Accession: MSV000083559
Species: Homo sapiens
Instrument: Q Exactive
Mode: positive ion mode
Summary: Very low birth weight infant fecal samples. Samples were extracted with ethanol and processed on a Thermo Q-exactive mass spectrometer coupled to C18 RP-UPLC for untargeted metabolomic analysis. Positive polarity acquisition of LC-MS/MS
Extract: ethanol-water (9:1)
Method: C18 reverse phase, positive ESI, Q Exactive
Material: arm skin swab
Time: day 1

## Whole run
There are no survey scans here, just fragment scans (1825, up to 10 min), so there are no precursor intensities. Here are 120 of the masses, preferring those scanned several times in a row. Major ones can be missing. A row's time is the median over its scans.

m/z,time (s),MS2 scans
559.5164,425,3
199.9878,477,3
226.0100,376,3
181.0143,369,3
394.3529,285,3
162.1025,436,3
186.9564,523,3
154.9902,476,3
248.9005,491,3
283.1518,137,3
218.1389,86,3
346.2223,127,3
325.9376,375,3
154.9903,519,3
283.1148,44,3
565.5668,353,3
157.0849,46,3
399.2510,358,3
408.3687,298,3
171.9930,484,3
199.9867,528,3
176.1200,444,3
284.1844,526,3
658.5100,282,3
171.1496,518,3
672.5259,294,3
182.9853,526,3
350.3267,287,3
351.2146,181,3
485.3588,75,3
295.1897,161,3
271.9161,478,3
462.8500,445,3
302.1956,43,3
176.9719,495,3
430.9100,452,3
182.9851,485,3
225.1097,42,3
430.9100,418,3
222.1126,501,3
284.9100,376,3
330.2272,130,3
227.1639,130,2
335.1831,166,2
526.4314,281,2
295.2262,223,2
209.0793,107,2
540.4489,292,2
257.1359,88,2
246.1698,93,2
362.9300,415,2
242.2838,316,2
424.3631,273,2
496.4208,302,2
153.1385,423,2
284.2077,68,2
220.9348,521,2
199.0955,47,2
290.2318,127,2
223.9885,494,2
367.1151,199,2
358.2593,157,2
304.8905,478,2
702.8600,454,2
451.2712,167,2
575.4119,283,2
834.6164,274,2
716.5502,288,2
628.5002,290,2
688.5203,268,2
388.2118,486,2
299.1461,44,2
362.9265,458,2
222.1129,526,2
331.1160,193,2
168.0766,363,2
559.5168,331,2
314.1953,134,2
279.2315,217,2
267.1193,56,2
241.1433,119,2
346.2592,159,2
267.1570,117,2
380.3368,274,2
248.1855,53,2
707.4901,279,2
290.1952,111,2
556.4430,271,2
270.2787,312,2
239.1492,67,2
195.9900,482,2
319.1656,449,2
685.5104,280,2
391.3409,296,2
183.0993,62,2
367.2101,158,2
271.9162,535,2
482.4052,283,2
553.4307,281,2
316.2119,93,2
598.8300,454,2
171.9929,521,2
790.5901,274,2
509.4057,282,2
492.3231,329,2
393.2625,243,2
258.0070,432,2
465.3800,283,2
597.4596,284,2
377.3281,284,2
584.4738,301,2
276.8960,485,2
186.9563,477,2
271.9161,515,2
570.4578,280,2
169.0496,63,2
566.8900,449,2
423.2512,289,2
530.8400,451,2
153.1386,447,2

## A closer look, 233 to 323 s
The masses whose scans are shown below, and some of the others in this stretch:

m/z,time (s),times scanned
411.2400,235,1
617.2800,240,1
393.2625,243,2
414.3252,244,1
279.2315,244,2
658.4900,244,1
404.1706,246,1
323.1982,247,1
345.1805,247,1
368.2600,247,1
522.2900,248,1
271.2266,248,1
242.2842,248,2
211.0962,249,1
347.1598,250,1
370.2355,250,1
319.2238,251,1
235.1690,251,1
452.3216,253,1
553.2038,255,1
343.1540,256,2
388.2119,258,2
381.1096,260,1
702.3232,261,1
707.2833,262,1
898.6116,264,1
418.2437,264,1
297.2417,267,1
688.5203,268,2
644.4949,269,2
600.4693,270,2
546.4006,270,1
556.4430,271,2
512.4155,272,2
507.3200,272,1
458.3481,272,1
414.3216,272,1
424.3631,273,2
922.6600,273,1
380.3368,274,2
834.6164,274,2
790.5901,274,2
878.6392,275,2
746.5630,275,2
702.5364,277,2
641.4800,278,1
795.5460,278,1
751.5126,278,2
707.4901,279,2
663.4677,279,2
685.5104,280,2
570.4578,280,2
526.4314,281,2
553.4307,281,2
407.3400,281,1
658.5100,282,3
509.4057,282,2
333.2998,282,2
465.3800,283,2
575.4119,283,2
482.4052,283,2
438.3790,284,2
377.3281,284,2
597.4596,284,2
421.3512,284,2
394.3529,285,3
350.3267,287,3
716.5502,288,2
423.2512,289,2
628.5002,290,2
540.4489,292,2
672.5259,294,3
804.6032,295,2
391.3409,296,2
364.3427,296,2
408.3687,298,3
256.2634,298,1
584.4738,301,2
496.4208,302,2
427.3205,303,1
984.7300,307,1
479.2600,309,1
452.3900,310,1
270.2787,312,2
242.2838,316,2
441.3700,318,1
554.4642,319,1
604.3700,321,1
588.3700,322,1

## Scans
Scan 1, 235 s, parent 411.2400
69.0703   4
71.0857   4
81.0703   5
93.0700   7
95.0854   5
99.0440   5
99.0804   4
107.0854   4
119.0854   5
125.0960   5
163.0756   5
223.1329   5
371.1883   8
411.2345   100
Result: Small ions: 119.0854 C9H11+, 107.0854 C8H11+, 95.0854 C7H11+, 93.0700 C7H9+, 81.0703 C6H9+, 71.0857 C5H11+, 69.0703 C5H9+.

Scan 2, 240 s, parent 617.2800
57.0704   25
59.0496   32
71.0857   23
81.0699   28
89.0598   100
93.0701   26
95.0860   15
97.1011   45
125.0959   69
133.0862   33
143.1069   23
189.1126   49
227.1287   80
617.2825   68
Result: Ranked ion formulas (unconfirmed): C29H45O14+, score 0.84. The first would be C29H44O14 as [M+H]+. Under C29H45O14+: fragment formulas: 227.1287 C12H19O4+, 189.1126 C9H17O4+, 143.1069 C8H15O2+, 133.0862 C6H13O3+, 125.0959 C8H13O+, 97.1011 C7H13+, 95.0860 C7H11+, 93.0701 C7H9+, 89.0598 C4H9O2+, 81.0699 C6H9+, 71.0857 C5H11+, 59.0496 C3H7O+, 57.0704 C4H9+.

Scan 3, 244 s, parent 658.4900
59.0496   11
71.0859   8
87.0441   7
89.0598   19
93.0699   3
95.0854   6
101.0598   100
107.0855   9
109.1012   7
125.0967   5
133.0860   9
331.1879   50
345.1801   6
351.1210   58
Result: Small ions: 133.0860 C6H13O3+, 125.0967 C8H13O+, 109.1012 C8H13+, 107.0855 C8H11+, 101.0598 C5H9O2+, 95.0854 C7H11+, 89.0598 C4H9O2+, 87.0441 C4H7O2+, 71.0859 C5H11+, 59.0496 C3H7O+. Often a marker: 89.0598 (polyethylene glycol unit); isomers are possible.

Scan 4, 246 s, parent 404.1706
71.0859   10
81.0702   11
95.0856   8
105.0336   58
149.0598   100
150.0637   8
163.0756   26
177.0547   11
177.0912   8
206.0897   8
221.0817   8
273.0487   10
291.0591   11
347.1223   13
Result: Likely formula C21H22O7 ([M+NH4]+, ion C21H26NO7+).
Assigned peaks:
- 71.0859 = C5H11+
- 81.0702 = C6H9+
- 95.0856 = C7H11+
- 105.0336 = C7H5O+
- 149.0598 = C9H9O2+
- 163.0756 = C10H11O2+
- 177.0547 = C10H9O3+
- 177.0912 = C11H13O2+
- 221.0817 = C12H13O4+

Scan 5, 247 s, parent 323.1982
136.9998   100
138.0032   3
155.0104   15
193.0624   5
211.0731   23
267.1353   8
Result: [M+H]+ of C15H31O5P, probably butyl 3-dibutoxyphosphorylpropanoate, CCCCOC(=O)CCP(=O)(OCCCC)OCCCC.
Chance of each structure for C15H31O5P [M+H]+:
- 0.73 butyl 3-dibutoxyphosphorylpropanoate, CCCCOC(=O)CCP(=O)(OCCCC)OCCCC
- 0.27 something else
Assigned peaks:
- 136.9998 = C3H6O4P+
- 155.0104 = C3H8O5P+
- 193.0624 = C7H14O4P+
- 211.0731 = C7H16O5P+
- 267.1353 = C11H24O5P+ (loss of C4H8)

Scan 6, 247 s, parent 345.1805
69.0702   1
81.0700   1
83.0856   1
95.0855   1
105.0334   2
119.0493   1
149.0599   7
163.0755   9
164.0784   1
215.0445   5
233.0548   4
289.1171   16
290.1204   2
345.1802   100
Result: Elutes with scan 5, and together they fit one molecule, C15H31O5P, as [M+H]+ there and [M+Na]+ here. From this scan alone: Mass differences fit C4H8 to 289.1171. Ranked ion formulas (unconfirmed): C19H25N2O4+, score 0.58. The first would be C19H24N2O4 as [M+H]+. Under C19H25N2O4+: fragments: 289.1171 C15H17N2O4+, 233.0548 C11H9N2O4+, 215.0445 C11H7N2O3+, 163.0755 C10H11O2+, 149.0599 C9H9O2+, 119.0493 C8H7O+, 105.0334 C7H5O+, 95.0855 C7H11+, 83.0856 C6H11+, 81.0700 C6H9+, 69.0702 C5H9+.

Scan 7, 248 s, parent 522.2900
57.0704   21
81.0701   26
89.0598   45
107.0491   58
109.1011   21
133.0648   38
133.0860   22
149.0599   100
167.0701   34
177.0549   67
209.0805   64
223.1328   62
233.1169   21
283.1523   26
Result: Small ions: 133.0860 C6H13O3+, 109.1011 C8H13+, 89.0598 C4H9O2+, 81.0701 C6H9+, 57.0704 C4H9+. Often a marker: 133.0860 (polyethylene glycol unit), 89.0598 (polyethylene glycol unit); isomers are possible. Ranked ion formulas (unconfirmed): C28H44NO6S+, score 0.11.

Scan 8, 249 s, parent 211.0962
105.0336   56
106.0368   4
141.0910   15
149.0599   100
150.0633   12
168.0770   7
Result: Tentatively 2-(2-Hydroxyethoxy)ethyl benzoate, O=C(OCCOCCO)c1ccccc1 or a related isomer (C11H14O4, [M+H]+).
Chance of each structure for C11H14O4 [M+H]+:
- 0.44 2-(2-Hydroxyethoxy)ethyl benzoate, O=C(OCCOCCO)c1ccccc1
- 0.56 something else
Assigned peaks:
- 105.0336 = C7H5O+
- 141.0910 = C8H13O2+ (loss of C3H2O2)
- 149.0599 = C9H9O2+ (loss of C2H6O2)

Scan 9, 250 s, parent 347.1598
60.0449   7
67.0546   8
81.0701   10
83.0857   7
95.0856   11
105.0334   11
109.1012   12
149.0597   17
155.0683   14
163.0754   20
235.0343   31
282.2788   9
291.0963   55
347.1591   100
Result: Best ion formula, uncertain: C14H29NaO6P+.
Chance of each structure for C14H29O6P [M+Na]+:
- 0.13 CCCCOC(=O)COP(=O)(OCCCC)OCCCC (in silico)
- 0.87 something else
Assigned peaks:
- 67.0546 = C5H7+
- 81.0701 = C6H9+
- 83.0857 = C6H11+
- 95.0856 = C7H11+
- 105.0334 = C7H5O+
- 109.1012 = C8H13+
- 149.0597 = C9H9O2+
- 155.0683 = C6H12NaO3+
- 163.0754 = C10H11O2+
- 235.0343 = C6H13NaO6P+
- 291.0963 = C10H21NaO6P+ (loss of C4H8)
- 347.1591 = C14H29NaO6P+ precursor

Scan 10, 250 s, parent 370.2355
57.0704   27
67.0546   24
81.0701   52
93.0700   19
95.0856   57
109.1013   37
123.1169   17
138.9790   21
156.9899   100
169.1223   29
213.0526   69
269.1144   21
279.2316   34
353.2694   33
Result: Small ions: 123.1169 C9H15+, 109.1013 C8H13+, 95.0856 C7H11+, 93.0700 C7H9+, 81.0701 C6H9+, 67.0546 C5H7+, 57.0704 C4H9+.

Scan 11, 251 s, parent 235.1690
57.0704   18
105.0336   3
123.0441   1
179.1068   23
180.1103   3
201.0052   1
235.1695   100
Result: [M+H]+ of C15H22O2, probably 3,5-Ditert-butyl-4-hydroxybenzaldehyde, CC(C)(C)c1cc(C=O)cc(C(C)(C)C)c1O.
Chance of each structure for C15H22O2 [M+H]+:
- 0.87 3,5-Ditert-butyl-4-hydroxybenzaldehyde, CC(C)(C)c1cc(C=O)cc(C(C)(C)C)c1O
- 0.06 3,5-Di-tert-butylsalicylaldehyde, CC(C)(C)c1cc(C=O)c(O)c(C(C)(C)C)c1
- 0.07 something else
Assigned peaks:
- 57.0704 = C4H9+
- 105.0336 = C7H5O+ benzoyl
- 179.1068 = C11H15O2+ (loss of C4H8)
- 235.1695 = C15H23O2+ precursor

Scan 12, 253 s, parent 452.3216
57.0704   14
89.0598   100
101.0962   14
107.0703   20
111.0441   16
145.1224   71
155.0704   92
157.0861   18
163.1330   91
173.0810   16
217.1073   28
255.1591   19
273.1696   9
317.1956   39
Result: [M+NH4]+ of C22H42O8, probably Bis[2-(2-butoxyethoxy)ethyl] hexandioate, CCCCOCCOCCOC(=O)CCCCC(=O)OCCOCCOCCCC.
Chance of each structure for C22H42O8 [M+NH4]+:
- 0.71 Bis[2-(2-butoxyethoxy)ethyl] hexandioate, CCCCOCCOCCOC(=O)CCCCC(=O)OCCOCCOCCCC
- 0.03 bis[2-(2-butoxyethoxy)ethyl] 2-propylpropanedioate, CCCCOCCOCCOC(=O)C(CCC)C(=O)OCCOCCOCCCC
- 0.26 something else
Assigned peaks:
- 57.0704 = C4H9+
- 89.0598 = C4H9O2+
- 101.0962 = C6H13O+
- 107.0703 = C4H11O3+
- 111.0441 = C6H7O2+
- 145.1224 = C8H17O2+
- 155.0704 = C8H11O3+
- 157.0861 = C8H13O3+
- 163.1330 = C8H19O3+
- 173.0810 = C8H13O4+
- 217.1073 = C10H17O5+

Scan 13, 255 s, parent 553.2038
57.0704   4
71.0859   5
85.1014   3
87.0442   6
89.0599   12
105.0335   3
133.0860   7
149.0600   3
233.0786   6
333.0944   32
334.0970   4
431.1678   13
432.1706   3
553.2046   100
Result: Best ion formula, uncertain: C28H34NaO10+. A better scan would help confirm this.
Assigned peaks:
- 57.0704 = C4H9+
- 71.0859 = C5H11+
- 85.1014 = C6H13+
- 87.0442 = C4H7O2+
- 89.0599 = C4H9O2+
- 105.0335 = C7H5O+
- 133.0860 = C6H13O3+
- 149.0600 = C9H9O2+
- 233.0786 = C11H14NaO4+
- 333.0944 = C15H18NaO7+
- 553.2046 = C28H34NaO10+ precursor

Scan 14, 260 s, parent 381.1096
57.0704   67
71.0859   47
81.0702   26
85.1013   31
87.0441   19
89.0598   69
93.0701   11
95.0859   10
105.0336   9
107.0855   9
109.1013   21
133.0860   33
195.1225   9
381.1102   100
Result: Tentatively Di(propylene glycol) dibenzoate, CC(COCC(C)OC(=O)c1ccccc1)OC(=O)c1ccccc1 (C20H22O5, [M+K]+). This ion alone may not settle the call.
Assigned peaks:
- 57.0704 = C4H9+
- 71.0859 = C5H11+
- 81.0702 = C6H9+
- 85.1013 = C6H13+
- 87.0441 = C4H7O2+
- 93.0701 = C7H9+
- 95.0859 = C7H11+
- 105.0336 = C7H5O+
- 107.0855 = C8H11+
- 109.1013 = C8H13+
- 381.1102 = C20H22KO5+ precursor

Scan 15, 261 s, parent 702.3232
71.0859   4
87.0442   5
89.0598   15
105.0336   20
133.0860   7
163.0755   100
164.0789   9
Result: Tentatively Di(propylene glycol) dibenzoate, CC(COCC(C)OC(=O)c1ccccc1)OC(=O)c1ccccc1 or a related isomer (C20H22O5, [2M+NH4]+). This ion alone may not settle the call.
Assigned peaks:
- 87.0442 = C4H7O2+
- 105.0336 = C7H5O+
- 163.0755 = C10H11O2+

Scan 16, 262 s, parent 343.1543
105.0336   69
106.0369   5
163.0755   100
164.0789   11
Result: Tentatively Di(propylene glycol) dibenzoate, CC(COCC(C)OC(=O)c1ccccc1)OC(=O)c1ccccc1 (C20H22O5, [M+H]+).
Chance of each structure for C20H22O5 [M+H]+:
- 0.61 Di(propylene glycol) dibenzoate, CC(COCC(C)OC(=O)c1ccccc1)OC(=O)c1ccccc1
- 0.11 2-(2-benzoyloxypropoxy)propyl benzoate, CC(COC(=O)c1ccccc1)OCC(C)OC(=O)c1ccccc1
- 0.10 3-(3-benzoyloxypropoxy)propyl benzoate, O=C(OCCCOCCCOC(=O)c1ccccc1)c1ccccc1
- 0.09 2-(1-benzoyloxypropan-2-yloxy)propyl benzoate, CC(COC(=O)c1ccccc1)OC(C)COC(=O)c1ccccc1
- 0.09 something else
Assigned peaks:
- 105.0336 = C7H5O+
- 163.0755 = C10H11O2+

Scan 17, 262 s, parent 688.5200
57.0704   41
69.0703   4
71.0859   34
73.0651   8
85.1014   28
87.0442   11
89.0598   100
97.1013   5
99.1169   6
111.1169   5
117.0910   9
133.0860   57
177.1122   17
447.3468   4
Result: Tentatively CCCCCCCCCCCCOCCOCCOCCOCCOCCOCCOCCOCCOCCOCCOCCO or a related isomer (C34H70O12, [M+NH4]+).
Assigned peaks:
- 57.0704 = C4H9+
- 69.0703 = C5H9+
- 71.0859 = C5H11+
- 73.0651 = C4H9O+
- 85.1014 = C6H13+
- 87.0442 = C4H7O2+
- 89.0598 = C4H9O2+
- 97.1013 = C7H13+
- 99.1169 = C7H15+
- 111.1169 = C8H15+
- 117.0910 = C6H13O2+
- 133.0860 = C6H13O3+
- 177.1122 = C8H17O4+

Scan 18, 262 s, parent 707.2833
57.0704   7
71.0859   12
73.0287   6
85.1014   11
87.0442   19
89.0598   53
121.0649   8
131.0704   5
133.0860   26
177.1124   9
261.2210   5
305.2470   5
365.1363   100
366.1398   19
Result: Comes out with scan 14, and the two masses fit one molecule, C20H22O5, as [M+K]+ there and [2M+Na]+ here. The ion is then C40H44NaO10+.
Assigned peaks:
- 57.0704 = C4H9+
- 71.0859 = C5H11+
- 73.0287 = C3H5O2+
- 85.1014 = C6H13+
- 87.0442 = C4H7O2+
- 121.0649 = C8H9O+
- 131.0704 = C6H11O3+
- 261.2210 = C18H29O+
- 305.2470 = C20H33O2+
- 365.1363 = C20H22NaO5+

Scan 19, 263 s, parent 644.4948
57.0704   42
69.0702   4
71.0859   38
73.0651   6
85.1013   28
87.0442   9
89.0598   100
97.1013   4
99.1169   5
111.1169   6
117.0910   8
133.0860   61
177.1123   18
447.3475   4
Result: Tentatively CCCCCCCCCCCCOCCOCCOCCOCCOCCOCCOCCOCCOCCOCCO or a related isomer (C32H66O11, [M+NH4]+).
Assigned peaks:
- 57.0704 = C4H9+
- 69.0702 = C5H9+
- 71.0859 = C5H11+
- 73.0651 = C4H9O+
- 85.1013 = C6H13+
- 87.0442 = C4H7O2+
- 89.0598 = C4H9O2+
- 97.1013 = C7H13+
- 99.1169 = C7H15+
- 111.1169 = C8H15+
- 117.0910 = C6H13O2+
- 133.0860 = C6H13O3+
- 177.1123 = C8H17O4+

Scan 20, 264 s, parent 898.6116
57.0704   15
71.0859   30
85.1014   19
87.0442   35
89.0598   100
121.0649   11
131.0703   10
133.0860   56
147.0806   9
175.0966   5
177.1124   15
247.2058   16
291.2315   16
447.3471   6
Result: Tentatively CCCCCCCCCc1ccc(OCCOCCOCCOCCOCCOCCOCCOCCOCCOCCOCCOCCOCCOCCOCCO)cc1 or a related isomer (C45H84O16, [M+NH4]+).
Chance of each structure for C45H84O16 [M+NH4]+:
- 0.39 CCCCCCCCCc1ccc(OCCOCCOCCOCCOCCOCCOCCOCCOCCOCCOCCOCCOCCOCCOCCO)cc1
- 0.04 CCC(C)CCC(CC)c1ccc(OCCOCCOCCOCCOCCOCCOCCOCCOCCOCCOCCOCCOCCOCCOCCO)cc1
- 0.57 something else
Assigned peaks:
- 57.0704 = C4H9+
- 71.0859 = C5H11+
- 85.1014 = C6H13+
- 87.0442 = C4H7O2+
- 89.0598 = C4H9O2+
- 121.0649 = C8H9O+
- 131.0703 = C6H11O3+
- 133.0860 = C6H13O3+
- 147.0806 = C10H11O+
- 175.0966 = C8H15O4+
- 177.1124 = C8H17O4+
- 247.2058 = C17H27O+
- 291.2315 = C19H31O2+
- 447.3471 = C28H47O4+

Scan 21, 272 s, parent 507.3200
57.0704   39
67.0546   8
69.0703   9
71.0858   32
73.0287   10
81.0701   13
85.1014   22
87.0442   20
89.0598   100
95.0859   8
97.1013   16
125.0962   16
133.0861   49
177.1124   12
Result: Small ions: 133.0861 C6H13O3+, 125.0962 C8H13O+, 97.1013 C7H13+, 95.0859 C7H11+, 89.0598 C4H9O2+, 87.0442 C4H7O2+, 85.1014 C6H13+, 81.0701 C6H9+, 73.0287 C3H5O2+, 71.0858 C5H11+, 69.0703 C5H9+, 67.0546 C5H7+, 57.0704 C4H9+. Often a marker: 133.0861 (polyethylene glycol unit), 89.0598 (polyethylene glycol unit); isomers are possible.

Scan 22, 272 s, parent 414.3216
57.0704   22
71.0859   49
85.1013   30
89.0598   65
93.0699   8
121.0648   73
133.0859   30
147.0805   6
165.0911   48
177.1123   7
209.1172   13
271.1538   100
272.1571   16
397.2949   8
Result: Likely formula C23H40O5 ([M+NH4]+, ion C23H44NO5+).
Assigned peaks:
- 57.0704 = C4H9+
- 71.0859 = C5H11+
- 85.1013 = C6H13+
- 93.0699 = C7H9+
- 121.0648 = C8H9O+
- 147.0805 = C10H11O+
- 165.0911 = C10H13O2+
- 209.1172 = C12H17O3+
- 271.1538 = C14H23O5+
- 397.2949 = C23H41O5+ (loss of NH3)

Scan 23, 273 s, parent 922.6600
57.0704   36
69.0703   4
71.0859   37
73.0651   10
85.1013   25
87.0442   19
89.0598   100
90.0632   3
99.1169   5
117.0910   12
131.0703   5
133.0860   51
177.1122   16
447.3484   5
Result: Likely formula C45H92O17 ([M+NH4]+, ion C45H96NO17+).
Chance of each structure for C45H92O17 [M+NH4]+:
- 0.41 CCCCCCCCCCCCCOCCOCCOCCOCCOCCOCCOCCOCCOCCOCCOCCOCCOCCOCCOCCOCCO
- 0.03 CC(C)CCCCCCCCCCOCCOCCOCCOCCOCCOCCOCCOCCOCCOCCOCCOCCOCCOCCOCCOCCO
- 0.56 something else
Assigned peaks:
- 57.0704 = C4H9+
- 69.0703 = C5H9+
- 71.0859 = C5H11+
- 73.0651 = C4H9O+
- 85.1013 = C6H13+
- 87.0442 = C4H7O2+
- 89.0598 = C4H9O2+
- 99.1169 = C7H15+
- 117.0910 = C6H13O2+
- 131.0703 = C6H11O3+
- 133.0860 = C6H13O3+
- 177.1122 = C8H17O4+
- 447.3484 = C28H47O4+

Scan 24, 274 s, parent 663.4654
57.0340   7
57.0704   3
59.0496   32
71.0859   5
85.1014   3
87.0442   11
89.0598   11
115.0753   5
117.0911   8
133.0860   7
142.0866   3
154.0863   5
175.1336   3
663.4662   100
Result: Likely formula C33H68O11 ([M+Na]+, ion C33H68NaO11+). This ion alone may not settle the call.
Assigned peaks:
- 57.0340 = C3H5O+
- 57.0704 = C4H9+
- 59.0496 = C3H7O+
- 71.0859 = C5H11+
- 85.1014 = C6H13+
- 87.0442 = C4H7O2+
- 89.0598 = C4H9O2+
- 115.0753 = C6H11O2+
- 117.0911 = C6H13O2+
- 133.0860 = C6H13O3+
- 175.1336 = C9H19O3+
- 663.4662 = C33H68NaO11+ precursor

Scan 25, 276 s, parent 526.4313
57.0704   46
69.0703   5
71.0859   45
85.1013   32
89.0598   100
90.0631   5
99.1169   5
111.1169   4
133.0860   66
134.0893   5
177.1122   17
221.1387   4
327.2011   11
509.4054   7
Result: Tentatively CCCCCCCCCCCCCOCCOCCOCCOCCOCCOCCOCCO or a related isomer (C27H56O8, [M+NH4]+).
Assigned peaks:
- 57.0704 = C4H9+
- 69.0703 = C5H9+
- 71.0859 = C5H11+
- 85.1013 = C6H13+
- 99.1169 = C7H15+
- 111.1169 = C8H15+
- 327.2011 = C14H31O8+
- 509.4054 = C27H57O8+ (loss of NH3)

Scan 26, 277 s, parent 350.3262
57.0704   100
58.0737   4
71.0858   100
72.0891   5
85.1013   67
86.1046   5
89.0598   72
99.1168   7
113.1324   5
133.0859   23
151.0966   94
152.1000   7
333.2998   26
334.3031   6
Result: Tentatively 2-[2-(2-tridecoxyethoxy)ethoxy]ethanol, CCCCCCCCCCCCCOCCOCCOCCO or a related isomer (C19H40O4, [M+NH4]+).
Assigned peaks:
- 57.0704 = C4H9+
- 71.0858 = C5H11+
- 85.1013 = C6H13+
- 99.1168 = C7H15+
- 113.1324 = C8H17+
- 151.0966 = C6H15O4+
- 333.2998 = C19H41O4+ (loss of NH3)

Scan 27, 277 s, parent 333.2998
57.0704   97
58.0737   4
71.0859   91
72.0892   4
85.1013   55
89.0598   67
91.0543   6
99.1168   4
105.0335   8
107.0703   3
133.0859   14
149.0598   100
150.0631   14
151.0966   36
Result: The ion is C19H41O4+.
Assigned peaks:
- 57.0704 = C4H9+
- 71.0859 = C5H11+
- 85.1013 = C6H13+
- 91.0543 = C7H7+
- 151.0966 = C6H15O4+

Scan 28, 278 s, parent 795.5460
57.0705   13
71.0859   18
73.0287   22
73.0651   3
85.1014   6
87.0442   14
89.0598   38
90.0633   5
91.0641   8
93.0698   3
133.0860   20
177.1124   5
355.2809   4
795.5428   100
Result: Likely formula C39H80O14 ([M+Na]+, ion C39H80NaO14+). This ion alone may not settle the call.
Assigned peaks:
- 57.0705 = C4H9+
- 71.0859 = C5H11+
- 73.0287 = C3H5O2+
- 73.0651 = C4H9O+
- 85.1014 = C6H13+
- 87.0442 = C4H7O2+
- 89.0598 = C4H9O2+
- 93.0698 = C7H9+
- 133.0860 = C6H13O3+
- 177.1124 = C8H17O4+
- 355.2809 = C19H40NaO4+
- 795.5428 = C39H80NaO14+ precursor

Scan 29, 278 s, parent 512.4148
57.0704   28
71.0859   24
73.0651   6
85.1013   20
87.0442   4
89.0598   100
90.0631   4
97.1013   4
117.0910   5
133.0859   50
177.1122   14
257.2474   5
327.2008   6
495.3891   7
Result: Tentatively Dodecylheptaglycol, CCCCCCCCCCCCOCCOCCOCCOCCOCCOCCOCCO or a related isomer (C26H54O8, [M+NH4]+). Class: Organooxygen compounds.
Assigned peaks:
- 57.0704 = C4H9+
- 71.0859 = C5H11+
- 73.0651 = C4H9O+
- 85.1013 = C6H13+
- 87.0442 = C4H7O2+
- 89.0598 = C4H9O2+
- 97.1013 = C7H13+
- 117.0910 = C6H13O2+
- 133.0859 = C6H13O3+
- 177.1122 = C8H17O4+
- 257.2474 = C16H33O2+
- 327.2008 = C14H31O8+
- 495.3891 = C26H55O8+ (loss of NH3)

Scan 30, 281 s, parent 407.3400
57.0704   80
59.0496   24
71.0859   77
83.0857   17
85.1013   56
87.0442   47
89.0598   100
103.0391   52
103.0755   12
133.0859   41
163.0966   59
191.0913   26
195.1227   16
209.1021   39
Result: Small ions: 103.0755 C5H11O2+, 103.0391 C4H7O3+, 89.0598 C4H9O2+, 87.0442 C4H7O2+, 85.1013 C6H13+, 83.0857 C6H11+, 71.0859 C5H11+, 59.0496 C3H7O+, 57.0704 C4H9+. Often a marker: 89.0598 (polyethylene glycol unit); isomers are possible.

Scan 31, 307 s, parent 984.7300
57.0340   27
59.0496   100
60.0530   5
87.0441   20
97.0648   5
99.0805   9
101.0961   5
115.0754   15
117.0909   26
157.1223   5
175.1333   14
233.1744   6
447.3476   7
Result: Small ions: 99.0805 C6H11O+, 87.0441 C4H7O2+, 59.0496 C3H7O+, 57.0340 C3H5O+.

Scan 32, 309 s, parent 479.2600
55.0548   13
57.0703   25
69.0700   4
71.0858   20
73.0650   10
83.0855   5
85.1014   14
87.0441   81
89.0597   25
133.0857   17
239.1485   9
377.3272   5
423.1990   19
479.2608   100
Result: Best ion formula, uncertain: C24H40NaO8+. This ion alone may not settle the call.
Assigned peaks:
- 55.0548 = C4H7+
- 57.0703 = C4H9+
- 69.0700 = C5H9+
- 71.0858 = C5H11+
- 73.0650 = C4H9O+
- 83.0855 = C6H11+
- 85.1014 = C6H13+
- 87.0441 = C4H7O2+
- 89.0597 = C4H9O2+
- 133.0857 = C6H13O3+
- 239.1485 = C10H23O6+
- 423.1990 = C20H32NaO8+ (loss of C4H8)
- 479.2608 = C24H40NaO8+ precursor

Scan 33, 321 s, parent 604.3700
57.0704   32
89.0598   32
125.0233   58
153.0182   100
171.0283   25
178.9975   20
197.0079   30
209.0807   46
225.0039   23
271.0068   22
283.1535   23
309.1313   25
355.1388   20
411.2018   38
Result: Small ions: 89.0598 C4H9O2+, 57.0704 C4H9+. Often a marker: 89.0598 (polyethylene glycol unit); isomers are possible.

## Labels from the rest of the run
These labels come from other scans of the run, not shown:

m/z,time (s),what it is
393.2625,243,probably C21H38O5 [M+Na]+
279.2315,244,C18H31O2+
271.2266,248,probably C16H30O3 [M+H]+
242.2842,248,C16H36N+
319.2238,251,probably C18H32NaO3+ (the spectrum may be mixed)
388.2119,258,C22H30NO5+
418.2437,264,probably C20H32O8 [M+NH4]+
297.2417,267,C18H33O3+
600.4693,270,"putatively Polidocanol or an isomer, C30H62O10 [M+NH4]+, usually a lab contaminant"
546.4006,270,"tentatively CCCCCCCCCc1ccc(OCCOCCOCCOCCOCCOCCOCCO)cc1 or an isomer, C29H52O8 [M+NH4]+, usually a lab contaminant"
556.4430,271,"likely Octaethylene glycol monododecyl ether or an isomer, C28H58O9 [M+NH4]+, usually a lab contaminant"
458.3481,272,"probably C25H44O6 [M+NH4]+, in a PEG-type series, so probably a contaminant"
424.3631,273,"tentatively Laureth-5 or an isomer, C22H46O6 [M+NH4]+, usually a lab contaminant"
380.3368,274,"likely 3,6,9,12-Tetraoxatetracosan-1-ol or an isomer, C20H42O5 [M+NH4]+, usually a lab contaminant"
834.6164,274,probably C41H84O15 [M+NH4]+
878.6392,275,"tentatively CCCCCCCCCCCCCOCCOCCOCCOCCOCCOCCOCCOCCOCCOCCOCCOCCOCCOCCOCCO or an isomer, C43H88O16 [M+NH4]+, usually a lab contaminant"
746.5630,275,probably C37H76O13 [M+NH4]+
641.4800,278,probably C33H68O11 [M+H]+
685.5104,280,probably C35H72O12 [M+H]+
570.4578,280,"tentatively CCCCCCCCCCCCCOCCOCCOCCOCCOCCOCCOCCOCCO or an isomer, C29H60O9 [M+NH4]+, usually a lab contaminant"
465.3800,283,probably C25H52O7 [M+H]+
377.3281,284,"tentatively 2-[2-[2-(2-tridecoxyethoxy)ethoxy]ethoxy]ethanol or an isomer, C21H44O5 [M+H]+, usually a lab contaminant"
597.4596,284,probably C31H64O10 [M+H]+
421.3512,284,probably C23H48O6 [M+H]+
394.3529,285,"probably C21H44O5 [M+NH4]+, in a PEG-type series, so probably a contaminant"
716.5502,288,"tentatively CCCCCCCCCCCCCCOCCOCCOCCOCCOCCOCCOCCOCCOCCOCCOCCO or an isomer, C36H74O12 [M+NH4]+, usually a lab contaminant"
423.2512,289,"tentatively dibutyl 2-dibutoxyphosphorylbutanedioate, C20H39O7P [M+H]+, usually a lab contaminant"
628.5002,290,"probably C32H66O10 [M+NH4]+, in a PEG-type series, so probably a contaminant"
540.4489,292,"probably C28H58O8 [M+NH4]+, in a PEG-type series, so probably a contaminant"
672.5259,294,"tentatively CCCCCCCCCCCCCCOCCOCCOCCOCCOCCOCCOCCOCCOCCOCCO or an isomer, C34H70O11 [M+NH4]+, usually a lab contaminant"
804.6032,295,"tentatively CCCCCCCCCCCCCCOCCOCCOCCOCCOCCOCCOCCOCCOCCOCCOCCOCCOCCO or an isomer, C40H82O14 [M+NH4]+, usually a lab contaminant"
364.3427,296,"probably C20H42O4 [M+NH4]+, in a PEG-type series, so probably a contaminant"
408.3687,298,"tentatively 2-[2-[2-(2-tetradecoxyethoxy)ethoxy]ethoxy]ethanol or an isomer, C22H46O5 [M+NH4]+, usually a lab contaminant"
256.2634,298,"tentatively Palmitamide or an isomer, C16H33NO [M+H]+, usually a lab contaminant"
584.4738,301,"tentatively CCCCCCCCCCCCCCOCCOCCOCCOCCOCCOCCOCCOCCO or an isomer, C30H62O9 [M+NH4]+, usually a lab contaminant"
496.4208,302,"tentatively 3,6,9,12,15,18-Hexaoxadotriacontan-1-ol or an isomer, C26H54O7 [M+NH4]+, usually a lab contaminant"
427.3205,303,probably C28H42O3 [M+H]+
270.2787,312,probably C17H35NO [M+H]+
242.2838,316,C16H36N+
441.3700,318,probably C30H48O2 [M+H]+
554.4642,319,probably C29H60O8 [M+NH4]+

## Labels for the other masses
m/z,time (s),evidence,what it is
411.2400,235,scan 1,unassigned
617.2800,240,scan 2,unassigned
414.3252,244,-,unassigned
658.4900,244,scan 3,unassigned
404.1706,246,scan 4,probably C21H22O7 [M+NH4]+
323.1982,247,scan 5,"likely butyl 3-dibutoxyphosphorylpropanoate, C15H31O5P [M+H]+, usually a lab contaminant"
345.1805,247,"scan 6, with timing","probably [M+Na]+ of the molecule that gives 323.1982 (likely butyl 3-dibutoxyphosphorylpropanoate), usually a lab contaminant"
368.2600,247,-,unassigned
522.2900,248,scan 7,unassigned
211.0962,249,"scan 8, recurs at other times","tentatively 2-(2-Hydroxyethoxy)ethyl benzoate or an isomer, C11H14O4 [M+H]+, usually a lab contaminant (perhaps background, or a peak's tail)"
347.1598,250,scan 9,tentatively C14H29NaO6P+
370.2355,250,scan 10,unassigned
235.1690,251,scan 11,"likely 3,5-Ditert-butyl-4-hydroxybenzaldehyde, C15H22O2 [M+H]+, usually a lab contaminant"
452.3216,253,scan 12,"likely Bis[2-(2-butoxyethoxy)ethyl] hexandioate, C22H42O8 [M+NH4]+, usually a lab contaminant"
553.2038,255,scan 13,tentatively C28H34NaO10+
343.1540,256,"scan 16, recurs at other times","tentatively Di(propylene glycol) dibenzoate, C20H22O5 [M+H]+, usually a lab contaminant (perhaps background, or a peak's tail)"
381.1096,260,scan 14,"tentatively Di(propylene glycol) dibenzoate, C20H22O5 [M+K]+, usually a lab contaminant"
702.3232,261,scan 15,"tentatively Di(propylene glycol) dibenzoate or an isomer, C20H22O5 [2M+NH4]+, usually a lab contaminant"
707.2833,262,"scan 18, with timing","probably [2M+Na]+ of the molecule that gives 381.1096 (tentatively Di(propylene glycol) dibenzoate), usually a lab contaminant"
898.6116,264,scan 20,"tentatively CCCCCCCCCc1ccc(OCCOCCOCCOCCOCCOCCOCCOCCOCCOCCOCCOCCOCCOCCOCCO)cc1 or an isomer, C45H84O16 [M+NH4]+, usually a lab contaminant"
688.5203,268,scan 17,"tentatively CCCCCCCCCCCCOCCOCCOCCOCCOCCOCCOCCOCCOCCOCCOCCO or an isomer, C34H70O12 [M+NH4]+, usually a lab contaminant"
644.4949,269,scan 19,"tentatively CCCCCCCCCCCCOCCOCCOCCOCCOCCOCCOCCOCCOCCOCCO or an isomer, C32H66O11 [M+NH4]+, usually a lab contaminant"
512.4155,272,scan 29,"tentatively Dodecylheptaglycol or an isomer, C26H54O8 [M+NH4]+, usually a lab contaminant"
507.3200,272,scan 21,unassigned
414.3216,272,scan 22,"probably C23H40O5 [M+NH4]+, in a PEG-type series, so probably a contaminant"
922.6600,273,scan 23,probably C45H92O17 [M+NH4]+
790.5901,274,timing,probably [M+NH4]+ of the molecule that gives 795.5460 (C39H80O14)
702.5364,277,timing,probably [M+NH4]+ of the molecule that gives 685.5104 (C35H72O12)
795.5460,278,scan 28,probably C39H80O14 [M+Na]+
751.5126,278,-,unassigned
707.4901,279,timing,probably [M+Na]+ of the molecule that gives 685.5104 (C35H72O12)
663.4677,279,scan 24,probably C33H68O11 [M+Na]+
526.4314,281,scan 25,"tentatively CCCCCCCCCCCCCOCCOCCOCCOCCOCCOCCOCCO or an isomer, C27H56O8 [M+NH4]+, usually a lab contaminant"
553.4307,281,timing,"probably [M+H]+ of the molecule that gives 570.4578 (tentatively CCCCCCCCCCCCCOCCOCCOCCOCCOCCOCCOCCOCCO or an isomer), usually a lab contaminant"
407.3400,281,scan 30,unassigned
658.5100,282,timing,probably [M+NH4]+ of the molecule that gives 663.4677 (C33H68O11)
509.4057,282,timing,"probably [M+H]+ of the molecule that gives 526.4314 (tentatively CCCCCCCCCCCCCOCCOCCOCCOCCOCCOCCOCCO or an isomer), usually a lab contaminant"
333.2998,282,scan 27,C19H41O4+
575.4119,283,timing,"probably [M+Na]+ of the molecule that gives 570.4578 (tentatively CCCCCCCCCCCCCOCCOCCOCCOCCOCCOCCOCCOCCO or an isomer), usually a lab contaminant"
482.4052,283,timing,probably [M+NH4]+ of the molecule that gives 465.3800 (C25H52O7)
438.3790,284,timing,probably [M+NH4]+ of the molecule that gives 421.3512 (C23H48O6)
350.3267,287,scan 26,"tentatively 2-[2-(2-tridecoxyethoxy)ethoxy]ethanol or an isomer, C19H40O4 [M+NH4]+, usually a lab contaminant"
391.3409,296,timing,"probably [M+H]+ of the molecule that gives 408.3687 (C22H46O5), usually a lab contaminant"
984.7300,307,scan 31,unassigned
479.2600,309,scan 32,tentatively C24H40NaO8+
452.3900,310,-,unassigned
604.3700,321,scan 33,unassigned
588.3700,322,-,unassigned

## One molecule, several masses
- At 247 s, 2 masses probably come from one molecule, likely butyl 3-dibutoxyphosphorylpropanoate (C15H31O5P), usually a lab contaminant: 323.1982 [M+H]+ and 345.1805 [M+Na]+.
- At 260 s, 2 masses probably come from one molecule, tentatively Di(propylene glycol) dibenzoate (C20H22O5), usually a lab contaminant: 381.1096 [M+K]+ and 707.2833 [2M+Na]+.
- At 278 s, 2 masses probably come from one molecule, C39H80O14: 795.5460 [M+Na]+ and 790.5901 [M+NH4]+.
- At 279 s, 2 masses probably come from one molecule, C33H68O11: 663.4677 [M+Na]+ and 658.5100 [M+NH4]+.
- At 280 s, 3 masses probably come from one molecule, C35H72O12: 685.5104 [M+H]+, 707.4901 [M+Na]+ and 702.5364 [M+NH4]+.
- At 280 s, 3 masses probably come from one molecule, tentatively CCCCCCCCCCCCCOCCOCCOCCOCCOCCOCCOCCOCCO or an isomer (C29H60O9), usually a lab contaminant: 570.4578 [M+NH4]+, 553.4307 [M+H]+ and 575.4119 [M+Na]+.
- At 281 s, 2 masses probably come from one molecule, tentatively CCCCCCCCCCCCCOCCOCCOCCOCCOCCOCCOCCO or an isomer (C27H56O8), usually a lab contaminant: 526.4314 [M+NH4]+ and 509.4057 [M+H]+.
- At 283 s, 2 masses probably come from one molecule, C25H52O7: 465.3800 [M+H]+ and 482.4052 [M+NH4]+.
- At 284 s, 2 masses probably come from one molecule, C23H48O6: 421.3512 [M+H]+ and 438.3790 [M+NH4]+.
- At 298 s, 2 masses probably come from one molecule, tentatively 2-[2-[2-(2-tetradecoxyethoxy)ethoxy]ethoxy]ethanol or an isomer (C22H46O5), usually a lab contaminant: 408.3687 [M+NH4]+ and 391.3409 [M+H]+.